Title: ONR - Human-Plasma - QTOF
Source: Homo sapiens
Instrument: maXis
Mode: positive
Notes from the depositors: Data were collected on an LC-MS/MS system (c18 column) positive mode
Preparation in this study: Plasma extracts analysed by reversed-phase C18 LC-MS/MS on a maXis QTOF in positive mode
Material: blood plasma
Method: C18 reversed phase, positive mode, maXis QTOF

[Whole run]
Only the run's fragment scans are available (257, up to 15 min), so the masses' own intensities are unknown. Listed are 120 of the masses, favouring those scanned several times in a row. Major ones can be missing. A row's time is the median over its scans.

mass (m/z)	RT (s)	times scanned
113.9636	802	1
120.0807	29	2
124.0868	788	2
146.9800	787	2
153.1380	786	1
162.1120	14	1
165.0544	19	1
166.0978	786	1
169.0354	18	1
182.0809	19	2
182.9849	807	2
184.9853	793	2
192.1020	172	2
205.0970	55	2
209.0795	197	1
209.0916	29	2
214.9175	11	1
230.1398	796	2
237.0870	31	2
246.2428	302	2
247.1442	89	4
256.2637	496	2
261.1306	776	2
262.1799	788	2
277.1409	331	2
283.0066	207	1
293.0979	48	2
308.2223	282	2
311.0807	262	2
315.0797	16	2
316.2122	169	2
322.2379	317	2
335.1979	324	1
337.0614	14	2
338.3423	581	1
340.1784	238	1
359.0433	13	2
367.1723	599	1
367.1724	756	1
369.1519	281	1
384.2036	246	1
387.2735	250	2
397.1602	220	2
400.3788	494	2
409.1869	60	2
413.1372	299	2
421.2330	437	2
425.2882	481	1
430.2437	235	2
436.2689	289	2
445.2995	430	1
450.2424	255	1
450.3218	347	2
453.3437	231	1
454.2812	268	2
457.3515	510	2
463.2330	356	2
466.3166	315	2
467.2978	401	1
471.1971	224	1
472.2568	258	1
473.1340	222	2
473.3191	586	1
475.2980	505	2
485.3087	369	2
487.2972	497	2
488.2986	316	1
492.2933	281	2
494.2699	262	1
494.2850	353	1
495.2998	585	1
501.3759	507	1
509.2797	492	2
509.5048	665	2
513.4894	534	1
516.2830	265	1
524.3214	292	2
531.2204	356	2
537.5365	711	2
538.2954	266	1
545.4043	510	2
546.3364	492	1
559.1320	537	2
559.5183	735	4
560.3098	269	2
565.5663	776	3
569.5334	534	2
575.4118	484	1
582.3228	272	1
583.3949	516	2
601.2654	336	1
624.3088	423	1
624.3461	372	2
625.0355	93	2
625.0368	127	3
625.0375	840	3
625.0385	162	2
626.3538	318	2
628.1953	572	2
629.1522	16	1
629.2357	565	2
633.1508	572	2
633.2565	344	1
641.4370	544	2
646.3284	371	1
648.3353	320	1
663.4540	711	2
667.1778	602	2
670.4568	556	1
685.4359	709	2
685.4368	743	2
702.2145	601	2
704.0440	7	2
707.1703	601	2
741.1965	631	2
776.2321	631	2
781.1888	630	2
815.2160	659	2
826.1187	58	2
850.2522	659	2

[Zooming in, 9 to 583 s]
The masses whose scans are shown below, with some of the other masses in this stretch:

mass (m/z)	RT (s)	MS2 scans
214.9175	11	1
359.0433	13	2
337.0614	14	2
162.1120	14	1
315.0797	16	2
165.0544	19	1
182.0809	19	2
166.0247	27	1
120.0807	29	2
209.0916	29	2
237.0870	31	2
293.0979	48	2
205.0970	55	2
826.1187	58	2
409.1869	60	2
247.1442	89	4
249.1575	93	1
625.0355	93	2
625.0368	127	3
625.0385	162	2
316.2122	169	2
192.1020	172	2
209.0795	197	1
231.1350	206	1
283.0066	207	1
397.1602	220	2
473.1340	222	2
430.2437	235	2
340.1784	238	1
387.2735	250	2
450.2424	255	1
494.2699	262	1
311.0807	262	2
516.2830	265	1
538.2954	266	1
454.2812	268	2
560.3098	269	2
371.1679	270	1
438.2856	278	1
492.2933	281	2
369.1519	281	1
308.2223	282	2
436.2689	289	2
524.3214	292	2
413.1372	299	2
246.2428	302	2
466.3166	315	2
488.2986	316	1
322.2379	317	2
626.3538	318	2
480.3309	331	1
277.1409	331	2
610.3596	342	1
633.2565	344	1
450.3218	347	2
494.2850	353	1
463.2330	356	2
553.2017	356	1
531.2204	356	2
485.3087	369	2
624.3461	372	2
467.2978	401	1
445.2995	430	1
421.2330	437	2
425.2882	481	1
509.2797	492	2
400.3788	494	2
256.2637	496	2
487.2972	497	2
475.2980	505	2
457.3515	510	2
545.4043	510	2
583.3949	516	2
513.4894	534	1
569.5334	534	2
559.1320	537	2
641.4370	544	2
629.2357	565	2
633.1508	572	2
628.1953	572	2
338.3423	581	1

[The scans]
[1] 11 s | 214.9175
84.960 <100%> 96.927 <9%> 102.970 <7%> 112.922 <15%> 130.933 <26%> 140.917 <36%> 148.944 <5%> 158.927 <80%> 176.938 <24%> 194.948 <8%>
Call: Likely inorganic or metal-containing ion. (p = 0.80)

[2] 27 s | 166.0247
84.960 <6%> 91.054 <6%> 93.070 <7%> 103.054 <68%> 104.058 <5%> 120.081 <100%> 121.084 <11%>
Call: Unassigned.

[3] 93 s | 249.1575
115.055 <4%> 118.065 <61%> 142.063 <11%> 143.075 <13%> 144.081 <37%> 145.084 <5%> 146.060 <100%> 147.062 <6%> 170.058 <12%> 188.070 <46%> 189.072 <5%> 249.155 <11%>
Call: Best ion formula, uncertain: C12H22N2NaO2+. This ion alone may not settle the call. Some main peaks are unassigned, so the spectrum may be mixed.

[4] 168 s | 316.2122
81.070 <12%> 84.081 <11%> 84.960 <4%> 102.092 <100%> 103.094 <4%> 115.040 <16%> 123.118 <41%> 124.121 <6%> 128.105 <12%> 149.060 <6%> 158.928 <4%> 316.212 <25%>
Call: Best ion formula, uncertain: C16H30NO5+. The call may need more than this one scan. (p = 0.68).
Peaks: 316.212 = C16H30NO5+ (precursor); 149.060 = C9H9O2+; 123.118 = C9H15+ (C7H15NO5 lost); 102.092 = C5H12NO+; 84.081 = C5H10N+; 81.070 = C6H9+

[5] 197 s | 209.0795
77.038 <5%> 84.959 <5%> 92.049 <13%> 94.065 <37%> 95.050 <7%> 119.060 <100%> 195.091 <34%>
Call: Fragments with one fitting formula: 119.060 C7H7N2+.

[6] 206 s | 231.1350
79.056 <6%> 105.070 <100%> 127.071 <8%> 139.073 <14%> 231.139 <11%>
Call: [M+H]+ of C11H14N6; best candidate, uncertain: 2-N-[(2-methylphenyl)methyl]-1,3,5-triazine-2,4,6-triamine, Cc1ccccc1CNc1nc(N)nc(N)n1. (p = 0.51).
Possible structures for C11H14N6 [M+H]+ (probability): 2-N-[(2-methylphenyl)methyl]-1,3,5-triazine-2,4,6-triamine, Cc1ccccc1CNc1nc(N)nc(N)n1 (0.51); 2-N-[(4-methylphenyl)methyl]-1,3,5-triazine-2,4,6-triamine, Cc1ccc(CNc2nc(N)nc(N)n2)cc1 (0.04); something else (0.45)

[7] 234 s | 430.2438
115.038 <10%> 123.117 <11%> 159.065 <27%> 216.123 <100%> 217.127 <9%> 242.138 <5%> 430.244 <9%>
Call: [M+H]+ of C21H35NO8, probably COC(=O)CCC(=O)OCCN1C(C)(C)CC(OC(=O)CCC(=O)OC)CC1(C)C. (p = 0.78).
Peaks: 430.244 = C21H36NO8+ (precursor); 242.138 = C12H20NO4+ (C9H16O4 lost); 216.123 = C10H18NO4+; 159.065 = C7H11O4+ (*CCOC(=O)CCC(=O)OC); 123.117 = C9H15+; 115.038 = C5H7O3+ (*C(=O)CCC(=O)OC)
Possible structures for C21H35NO8 [M+H]+ (probability): COC(=O)CCC(=O)OCCN1C(C)(C)CC(OC(=O)CCC(=O)OC)CC1(C)C (0.78); something else (0.22)

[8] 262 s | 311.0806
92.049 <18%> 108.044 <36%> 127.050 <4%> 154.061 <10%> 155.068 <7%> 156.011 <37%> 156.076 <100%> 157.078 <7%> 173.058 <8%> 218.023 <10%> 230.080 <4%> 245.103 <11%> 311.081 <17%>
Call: [M+H]+ of C12H14N4O4S, probably Sulfadimethoxine, COc1cc(NS(=O)(=O)c2ccc(N)cc2)nc(OC)n1. (p = 0.79). Likely class: Benzene and substituted derivatives.
Peaks: 311.081 = C12H15N4O4S+ (precursor); 245.103 = C12H13N4O2+ (H2O2S lost); 218.023 = C6H8N3O4S+ (*S(=O)(=O)Nc1cc(OC)nc(OC)n1); 156.076 = C6H10N3O2+ (*Nc1cc(OC)nc(OC)n1); 156.011 = C6H6NO2S+ (*S(=O)(=O)c1ccc(N)cc1); 154.061 = C6H8N3O2+ (*Nc1cc(OC)nc(OC)n1); 127.050 = C5H7N2O2+ (C7H8N2O2S lost); 108.044 = C6H6NO+; 92.049 = C6H6N+ (*c1ccc(N)cc1)
Possible structures for C12H14N4O4S [M+H]+ (probability): Sulfadimethoxine, COc1cc(NS(=O)(=O)c2ccc(N)cc2)nc(OC)n1 (0.79); sulphamoprine, COc1cc(OC)nc(NS(=O)(=O)c2ccc(N)cc2)n1 (0.09); Sulfadoxine, COc1ncnc(NS(=O)(=O)c2ccc(N)cc2)c1OC (0.05); something else (0.07)

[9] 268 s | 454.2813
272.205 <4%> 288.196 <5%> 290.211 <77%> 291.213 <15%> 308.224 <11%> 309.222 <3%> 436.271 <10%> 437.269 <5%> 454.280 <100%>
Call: Ion C24H40NO7+, likely [M+H]+ of C24H39NO7; structure open. (p = 0.86).
Peaks: 454.280 = C24H40NO7+ (precursor); 436.271 = C24H38NO6+ (H2O lost); 309.222 = C22H29O+; 290.211 = C18H28NO2+ (C6H12O5 lost); 288.196 = C18H26NO2+ (C6H14O5 lost)

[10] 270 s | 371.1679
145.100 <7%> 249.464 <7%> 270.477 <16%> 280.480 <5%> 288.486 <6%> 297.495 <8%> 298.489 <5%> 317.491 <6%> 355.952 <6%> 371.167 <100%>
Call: Best ion formula, uncertain: C16H28NaO8+. This scan alone may not settle the call.

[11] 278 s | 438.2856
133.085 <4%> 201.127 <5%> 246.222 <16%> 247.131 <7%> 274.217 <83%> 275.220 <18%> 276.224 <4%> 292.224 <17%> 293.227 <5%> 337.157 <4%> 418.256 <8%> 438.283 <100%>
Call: Best ion formula, uncertain: C24H40NO6+. (p = 0.57).
Peaks: 438.283 = C24H40NO6+ (precursor); 274.217 = C18H28NO+ (C6H12O5 lost); 246.222 = C17H28N+ (C7H12O6 lost); 201.127 = C14H17O+

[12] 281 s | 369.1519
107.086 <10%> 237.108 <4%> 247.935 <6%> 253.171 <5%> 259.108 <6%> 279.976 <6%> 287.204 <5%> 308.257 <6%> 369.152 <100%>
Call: Ion formula C16H26NaO8+; adduct and structure open. This ion alone may not settle the call.

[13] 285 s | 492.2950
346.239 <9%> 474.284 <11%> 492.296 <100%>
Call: Best ion formula, uncertain: C27H42NO7+. This scan alone may not settle the call. (p = 0.71).
Peaks: 492.296 = C27H42NO7+ (precursor); 474.284 = C27H40NO6+ (H2O lost)

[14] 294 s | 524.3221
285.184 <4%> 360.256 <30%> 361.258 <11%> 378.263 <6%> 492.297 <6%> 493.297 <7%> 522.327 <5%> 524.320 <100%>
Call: Ion C28H46NO8+, likely [M+H]+ of C28H45NO8; structure open.

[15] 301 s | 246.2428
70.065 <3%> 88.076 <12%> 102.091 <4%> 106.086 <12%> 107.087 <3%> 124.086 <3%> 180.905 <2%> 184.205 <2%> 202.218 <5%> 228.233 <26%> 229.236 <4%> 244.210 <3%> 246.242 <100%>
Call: Ion formula C14H32NO2+; adduct and structure open. This scan alone may not settle the call.

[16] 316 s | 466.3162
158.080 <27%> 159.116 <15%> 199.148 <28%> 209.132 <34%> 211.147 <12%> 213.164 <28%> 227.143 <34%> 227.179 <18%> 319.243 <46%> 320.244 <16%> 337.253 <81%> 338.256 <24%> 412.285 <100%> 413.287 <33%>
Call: Formula C26H43NO6, ion [M+H]+. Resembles glycocholic acid (CC(CCC(O)=NCC(=O)O)C1CCC2C3C(O)CC4CC(O)CCC4(C)C3CC(O)C12C) but not peak for peak; possibly an isomer.
Peaks: 412.285 = C26H38NO3+ (3 H2O lost); 337.253 = C24H33O+; 319.243 = C24H31+; 227.179 = C17H23+; 227.143 = C16H19O+; 213.164 = C16H21+; 211.147 = C16H19+; 209.132 = C16H17+; 199.148 = C15H19+; 159.116 = C12H15+; 158.080 = C7H12NO3+

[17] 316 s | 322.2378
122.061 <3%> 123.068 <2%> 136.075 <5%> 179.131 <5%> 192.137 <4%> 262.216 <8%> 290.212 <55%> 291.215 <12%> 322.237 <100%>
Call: Tentatively methyl 12-(5-hydroxy-6-methyl-2-pyridinyl)dodecanoate, COC(=O)CCCCCCCCCCCc1ccc(O)c(C)n1 or a related isomer (C19H31NO3, [M+H]+). (p = 0.50).
Peaks: 322.237 = C19H32NO3+ (precursor); 290.212 = C18H28NO2+ (CH4O lost); 262.216 = C17H28NO+ (C2H4O2 lost); 192.137 = C12H18NO+ (C7H14O2 lost); 136.075 = C8H10NO+ (C11H22O2 lost); 122.061 = C7H8NO+
Possible structures for C19H31NO3 [M+H]+ (probability): methyl 12-(5-hydroxy-6-methyl-2-pyridinyl)dodecanoate, COC(=O)CCCCCCCCCCCc1ccc(O)c(C)n1 (0.27); something else (0.73)

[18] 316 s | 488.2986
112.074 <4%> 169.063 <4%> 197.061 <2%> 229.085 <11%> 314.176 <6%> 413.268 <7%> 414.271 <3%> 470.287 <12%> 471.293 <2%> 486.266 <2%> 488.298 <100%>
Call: Comes out with scan 16, and together they fit one molecule, C26H43NO6, as [M+H]+ there and [M+Na]+ here. The ion is then C26H43NNaO6+.
Peaks: 488.298 = C26H43NNaO6+ (precursor); 470.287 = C26H41NNaO5+ (H2O lost); 413.268 = C26H37O4+; 229.085 = C14H13O3+; 112.074 = C4H11NNaO+
Possible structures for C26H43NO6 [M+Na]+ (probability): CC(CCC(=O)NCC(=O)O)C1CCC2C3CC(O)C4CC(O)CCC4(C)C3CC(O)C12C (0.08); glycocholic acid, CC(CCC(=O)NCC(=O)O)C1CCC2C3C(O)CC4CC(O)CCC4(C)C3CC(O)C12C (0.04); glycohyocholic acid, CC(CCC(=O)NCC(=O)O)C1CCC2C3C(O)C(O)C4CC(O)CCC4(C)C3CCC12C (0.03); CC(CCC(=O)NCC(=O)O)C1CCC2C3(O)CCC4CC(O)CCC4(C)C3CC(O)C12C (0.03); something else (0.82)

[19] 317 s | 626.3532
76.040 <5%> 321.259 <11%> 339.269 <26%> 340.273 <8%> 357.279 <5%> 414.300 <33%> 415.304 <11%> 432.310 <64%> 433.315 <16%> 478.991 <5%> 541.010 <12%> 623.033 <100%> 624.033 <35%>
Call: Ion C32H52NO11+, likely [M+H]+ of C32H51NO11; structure open.

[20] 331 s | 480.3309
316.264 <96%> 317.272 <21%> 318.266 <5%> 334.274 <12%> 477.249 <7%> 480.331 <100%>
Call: Candidate ion formulas, none certain: C27H46NO6+ 0.26.

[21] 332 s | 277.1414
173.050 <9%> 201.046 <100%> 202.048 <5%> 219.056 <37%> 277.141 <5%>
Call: Ion formula C14H22NaO4+; adduct and structure open. This ion alone may not settle the call. Some main peaks are unassigned, so the spectrum may be mixed.

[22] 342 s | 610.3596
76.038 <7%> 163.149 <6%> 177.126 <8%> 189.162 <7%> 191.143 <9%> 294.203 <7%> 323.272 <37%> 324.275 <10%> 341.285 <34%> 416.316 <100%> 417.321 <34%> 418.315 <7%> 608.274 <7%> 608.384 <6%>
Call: Tentatively CC(CCC(=O)NCC(=O)O)C1CCC2C3CCC4CC(OC5OC(C(=O)O)C(O)C(O)C5O)CCC4(C)C3CCC12C or a related isomer (C32H51NO10, [M+H]+). (p = 0.59).
Peaks: 418.315 = C22H44NO6+ (C10H8O4 lost); 416.316 = C26H42NO3+ (C6H10O7 lost); 323.272 = C24H35+; 191.143 = C13H19O+; 163.149 = C12H19+

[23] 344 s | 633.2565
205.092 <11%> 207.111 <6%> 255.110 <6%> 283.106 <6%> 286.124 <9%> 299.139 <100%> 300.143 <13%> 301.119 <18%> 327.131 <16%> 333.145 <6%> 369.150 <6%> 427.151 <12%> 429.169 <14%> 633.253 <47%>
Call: Best ion formula, uncertain: C33H37N4O9+. (p = 0.66).
Peaks: 633.253 = C33H37N4O9+ (precursor); 429.169 = C27H25O5+; 427.151 = C22H23N2O7+; 333.145 = C17H21N2O5+; 327.131 = C13H19N4O6+; 301.119 = C16H17N2O4+; 299.139 = C17H19N2O3+; 286.124 = C8H20N3O8+

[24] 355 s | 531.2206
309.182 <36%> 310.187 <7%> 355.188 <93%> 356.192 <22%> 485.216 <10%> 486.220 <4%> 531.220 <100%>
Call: Ion C26H36NaO10+, likely [M+Na]+ of C26H36O10; structure open. (p = 0.90).
Peaks: 531.220 = C26H36NaO10+ (precursor); 485.216 = C25H34NaO8+ (CH2O2 lost); 355.188 = C20H28NaO4+ (C6H8O6 lost); 309.182 = C19H26NaO2+

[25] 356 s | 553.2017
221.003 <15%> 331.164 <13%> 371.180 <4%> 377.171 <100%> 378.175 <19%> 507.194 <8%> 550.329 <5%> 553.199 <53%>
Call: Comes out with scan 24, and the two masses fit one molecule, C26H36O10, as [M+Na]+ there and [M+2Na-H]+ here. From this scan alone: Unassigned.

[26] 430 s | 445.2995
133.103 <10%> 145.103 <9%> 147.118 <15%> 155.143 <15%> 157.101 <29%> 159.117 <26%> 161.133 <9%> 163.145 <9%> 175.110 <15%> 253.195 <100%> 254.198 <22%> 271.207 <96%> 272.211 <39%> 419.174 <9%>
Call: Fragments with one fitting formula: 159.117 C12H15+, 157.101 C12H13+, 155.143 C10H19O+. Candidate ion formulas, none certain: C25H41N4OS+ 0.09.

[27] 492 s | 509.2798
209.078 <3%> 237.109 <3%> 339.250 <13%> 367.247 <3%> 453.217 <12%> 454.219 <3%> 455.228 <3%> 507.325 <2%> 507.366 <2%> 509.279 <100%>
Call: Ion formula C29H43NaO4P+; adduct and structure open. This ion alone may not settle the call.

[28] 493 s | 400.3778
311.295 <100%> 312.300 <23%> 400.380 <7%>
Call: Tentatively 2-hydroxyethyl-dimethyl-(2-octadecanoyloxyethyl)azanium, CCCCCCCCCCCCCCCCCC(=O)OCC[N+](C)(C)CCO or a related isomer (C24H50NO3, [M]+). (p = 0.59).
Peaks: 400.380 = C24H50NO3+ (precursor); 311.295 = C20H39O2+ (C4H11NO lost)

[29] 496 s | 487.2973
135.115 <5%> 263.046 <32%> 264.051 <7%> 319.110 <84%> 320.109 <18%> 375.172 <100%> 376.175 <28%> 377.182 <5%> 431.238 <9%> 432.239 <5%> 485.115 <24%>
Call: [M+H]+ of C29H43O4P; best candidate, uncertain: CC(C)(C)c1cc2c(c(C(C)(C)C)c1)OP(=O)(O)Oc1c(cc(C(C)(C)C)cc1C(C)(C)C)C2. (p = 0.58). Likely class: Organic phosphoric acids and derivatives.
Peaks: 375.172 = C21H28O4P+ (C8H16 lost); 319.110 = C17H20O4P+ (C12H24 lost); 263.046 = C13H12O4P+
Possible structures for C29H43O4P [M+H]+ (probability): CC(C)(C)c1cc2c(c(C(C)(C)C)c1)OP(=O)(O)Oc1c(cc(C(C)(C)C)cc1C(C)(C)C)C2 (0.58); something else (0.42)

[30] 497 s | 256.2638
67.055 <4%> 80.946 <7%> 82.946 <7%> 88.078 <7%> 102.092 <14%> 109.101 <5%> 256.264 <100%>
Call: Best ion formula, uncertain: C16H34NO+. (p = 0.56).
Peaks: 256.264 = C16H34NO+ (precursor); 109.101 = C8H13+; 102.092 = C5H12NO+ (C11H22 lost); 67.055 = C5H7+

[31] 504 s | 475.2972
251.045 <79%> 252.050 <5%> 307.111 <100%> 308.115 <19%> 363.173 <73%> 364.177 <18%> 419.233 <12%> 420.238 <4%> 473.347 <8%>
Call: Best ion formula, uncertain: C28H44O4P+. The call may need more than this one scan.

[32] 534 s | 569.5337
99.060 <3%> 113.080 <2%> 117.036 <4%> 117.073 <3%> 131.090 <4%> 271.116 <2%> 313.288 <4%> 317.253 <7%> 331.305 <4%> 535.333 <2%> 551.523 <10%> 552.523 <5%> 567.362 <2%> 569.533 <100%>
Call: Mass differences fit H2O to 551.523.

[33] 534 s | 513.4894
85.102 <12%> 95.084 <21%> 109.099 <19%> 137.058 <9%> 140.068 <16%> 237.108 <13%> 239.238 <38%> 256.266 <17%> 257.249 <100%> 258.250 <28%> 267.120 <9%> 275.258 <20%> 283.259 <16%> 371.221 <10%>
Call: Ion formula C32H65O4+; adduct and structure open. This scan alone may not settle the call.

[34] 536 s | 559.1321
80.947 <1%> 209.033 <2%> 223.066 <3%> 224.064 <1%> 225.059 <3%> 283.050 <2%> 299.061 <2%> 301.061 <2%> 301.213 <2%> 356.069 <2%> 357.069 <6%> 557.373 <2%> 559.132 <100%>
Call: Likely siloxane background ion. This scan alone may not settle the call. (p = 0.93)

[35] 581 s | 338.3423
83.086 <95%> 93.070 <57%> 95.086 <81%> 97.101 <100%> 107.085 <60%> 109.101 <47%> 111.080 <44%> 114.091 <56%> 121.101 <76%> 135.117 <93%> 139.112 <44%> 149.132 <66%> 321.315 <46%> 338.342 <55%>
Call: Ion C22H44NO+, likely [M+H]+ of C22H43NO; structure open. (p = 0.97).
Peaks: 338.342 = C22H44NO+ (precursor); 321.315 = C22H41O+ (NH3 lost); 149.132 = C11H17+; 139.112 = C9H15O+ (C13H29N lost); 135.117 = C10H15+; 121.101 = C9H13+; 114.091 = C6H12NO+; 111.080 = C7H11O+; 109.101 = C8H13+; 107.085 = C8H11+; 97.101 = C7H13+; 95.086 = C7H11+; 93.070 = C7H9+; 83.086 = C6H11+

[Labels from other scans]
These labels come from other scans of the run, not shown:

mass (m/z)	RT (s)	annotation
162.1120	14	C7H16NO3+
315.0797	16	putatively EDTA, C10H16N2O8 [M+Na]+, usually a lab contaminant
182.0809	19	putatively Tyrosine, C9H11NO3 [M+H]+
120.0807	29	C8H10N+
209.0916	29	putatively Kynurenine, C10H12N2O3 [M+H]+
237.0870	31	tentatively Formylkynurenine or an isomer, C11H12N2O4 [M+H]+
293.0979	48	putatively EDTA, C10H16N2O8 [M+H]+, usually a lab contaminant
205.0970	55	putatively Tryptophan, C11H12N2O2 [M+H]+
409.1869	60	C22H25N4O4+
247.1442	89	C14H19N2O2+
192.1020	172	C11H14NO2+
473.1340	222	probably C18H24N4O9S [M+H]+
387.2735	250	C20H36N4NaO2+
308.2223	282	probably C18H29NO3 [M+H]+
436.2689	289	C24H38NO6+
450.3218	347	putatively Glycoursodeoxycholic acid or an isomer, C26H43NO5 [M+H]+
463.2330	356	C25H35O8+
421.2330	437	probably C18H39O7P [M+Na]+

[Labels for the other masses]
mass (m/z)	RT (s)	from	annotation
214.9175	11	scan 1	probably an inorganic or metal-containing ion
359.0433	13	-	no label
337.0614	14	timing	probably [M+2Na-H]+ of the molecule that gives 315.0797 (putatively EDTA), usually a lab contaminant
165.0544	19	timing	probably [M+H-NH3]+ of the molecule that gives 182.0809 (putatively Tyrosine)
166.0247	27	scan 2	no label
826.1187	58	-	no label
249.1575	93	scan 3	tentatively C12H22N2NaO2+ (the spectrum may be mixed)
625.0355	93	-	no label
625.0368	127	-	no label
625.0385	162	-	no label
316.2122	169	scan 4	tentatively C16H30NO5+
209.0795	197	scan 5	no label
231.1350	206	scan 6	tentatively 2-N-[(2-methylphenyl)methyl]-1,3,5-triazine-2,4,6-triamine, C11H14N6 [M+H]+
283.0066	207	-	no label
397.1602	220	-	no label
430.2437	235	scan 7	likely COC(=O)CCC(=O)OCCN1C(C)(C)CC(OC(=O)CCC(=O)OC)CC1(C)C, C21H35NO8 [M+H]+, usually a lab contaminant
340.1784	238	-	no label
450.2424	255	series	likely a PEG-type polymer or detergent, in a series with steps of C2H4O
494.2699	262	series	likely a PEG-type polymer or detergent, in a series with steps of C2H4O
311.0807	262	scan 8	likely Sulfadimethoxine, C12H14N4O4S [M+H]+, often an added standard
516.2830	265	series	likely a PEG-type polymer or detergent, in a series with steps of C2H4O
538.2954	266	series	likely a PEG-type polymer or detergent, in a series with steps of C2H4O
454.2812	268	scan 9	probably C24H39NO7 [M+H]+
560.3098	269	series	likely a PEG-type polymer or detergent, in a series with steps of C2H4O
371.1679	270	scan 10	tentatively C16H28NaO8+
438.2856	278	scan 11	tentatively C24H40NO6+
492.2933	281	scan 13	tentatively C27H42NO7+
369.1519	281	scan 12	probably C16H26NaO8+
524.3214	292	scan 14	probably C28H45NO8 [M+H]+
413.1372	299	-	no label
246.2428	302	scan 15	probably C14H32NO2+
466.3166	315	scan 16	tentatively glycocholic acid or an isomer, C26H43NO6 [M+H]+
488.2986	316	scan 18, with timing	probably [M+Na]+ of the molecule that gives 466.3166 (tentatively glycocholic acid or an isomer)
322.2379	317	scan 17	tentatively methyl 12-(5-hydroxy-6-methyl-2-pyridinyl)dodecanoate or an isomer, C19H31NO3 [M+H]+
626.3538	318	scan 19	probably C32H51NO11 [M+H]+
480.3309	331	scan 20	no label
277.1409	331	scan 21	probably C14H22NaO4+ (the spectrum may be mixed)
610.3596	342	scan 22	tentatively CC(CCC(=O)NCC(=O)O)C1CCC2C3CCC4CC(OC5OC(C(=O)O)C(O)C(O)C5O)CCC4(C)C3CCC12C or an isomer, C32H51NO10 [M+H]+
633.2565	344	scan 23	tentatively C33H37N4O9+
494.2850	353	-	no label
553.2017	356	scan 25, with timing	probably [M+2Na-H]+ of the molecule that gives 531.2204 (C26H36O10)
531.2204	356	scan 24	probably C26H36O10 [M+Na]+
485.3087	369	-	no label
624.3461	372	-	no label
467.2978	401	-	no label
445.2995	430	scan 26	no label
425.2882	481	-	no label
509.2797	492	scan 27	probably C29H43NaO4P+
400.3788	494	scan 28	tentatively 2-hydroxyethyl-dimethyl-(2-octadecanoyloxyethyl)azanium or an isomer, C24H50NO3 [M]+, usually a lab contaminant
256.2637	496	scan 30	tentatively C16H34NO+
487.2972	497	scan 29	tentatively CC(C)(C)c1cc2c(c(C(C)(C)C)c1)OP(=O)(O)Oc1c(cc(C(C)(C)C)cc1C(C)(C)C)C2, C29H43O4P [M+H]+, usually a lab contaminant
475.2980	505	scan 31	tentatively C28H44O4P+
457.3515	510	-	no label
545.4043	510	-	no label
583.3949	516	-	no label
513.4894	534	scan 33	probably C32H65O4+
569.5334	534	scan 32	no label
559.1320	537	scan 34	probably a siloxane background ion
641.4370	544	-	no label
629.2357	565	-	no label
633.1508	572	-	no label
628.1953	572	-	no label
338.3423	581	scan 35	probably C22H43NO [M+H]+

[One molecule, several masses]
- At 16 s, 2 masses probably come from one molecule, putatively EDTA (C10H16N2O8), usually a lab contaminant: 315.0797 [M+Na]+ and 337.0614 [M+2Na-H]+.
- At 19 s, 2 masses probably come from one molecule, putatively Tyrosine (C9H11NO3): 182.0809 [M+H]+ and 165.0544 [M+H-NH3]+.
- At 315 s, 2 masses probably come from one molecule, tentatively glycocholic acid or an isomer (C26H43NO6): 466.3166 [M+H]+ and 488.2986 [M+Na]+.
- At 356 s, 2 masses probably come from one molecule, C26H36O10: 531.2204 [M+Na]+ and 553.2017 [M+2Na-H]+.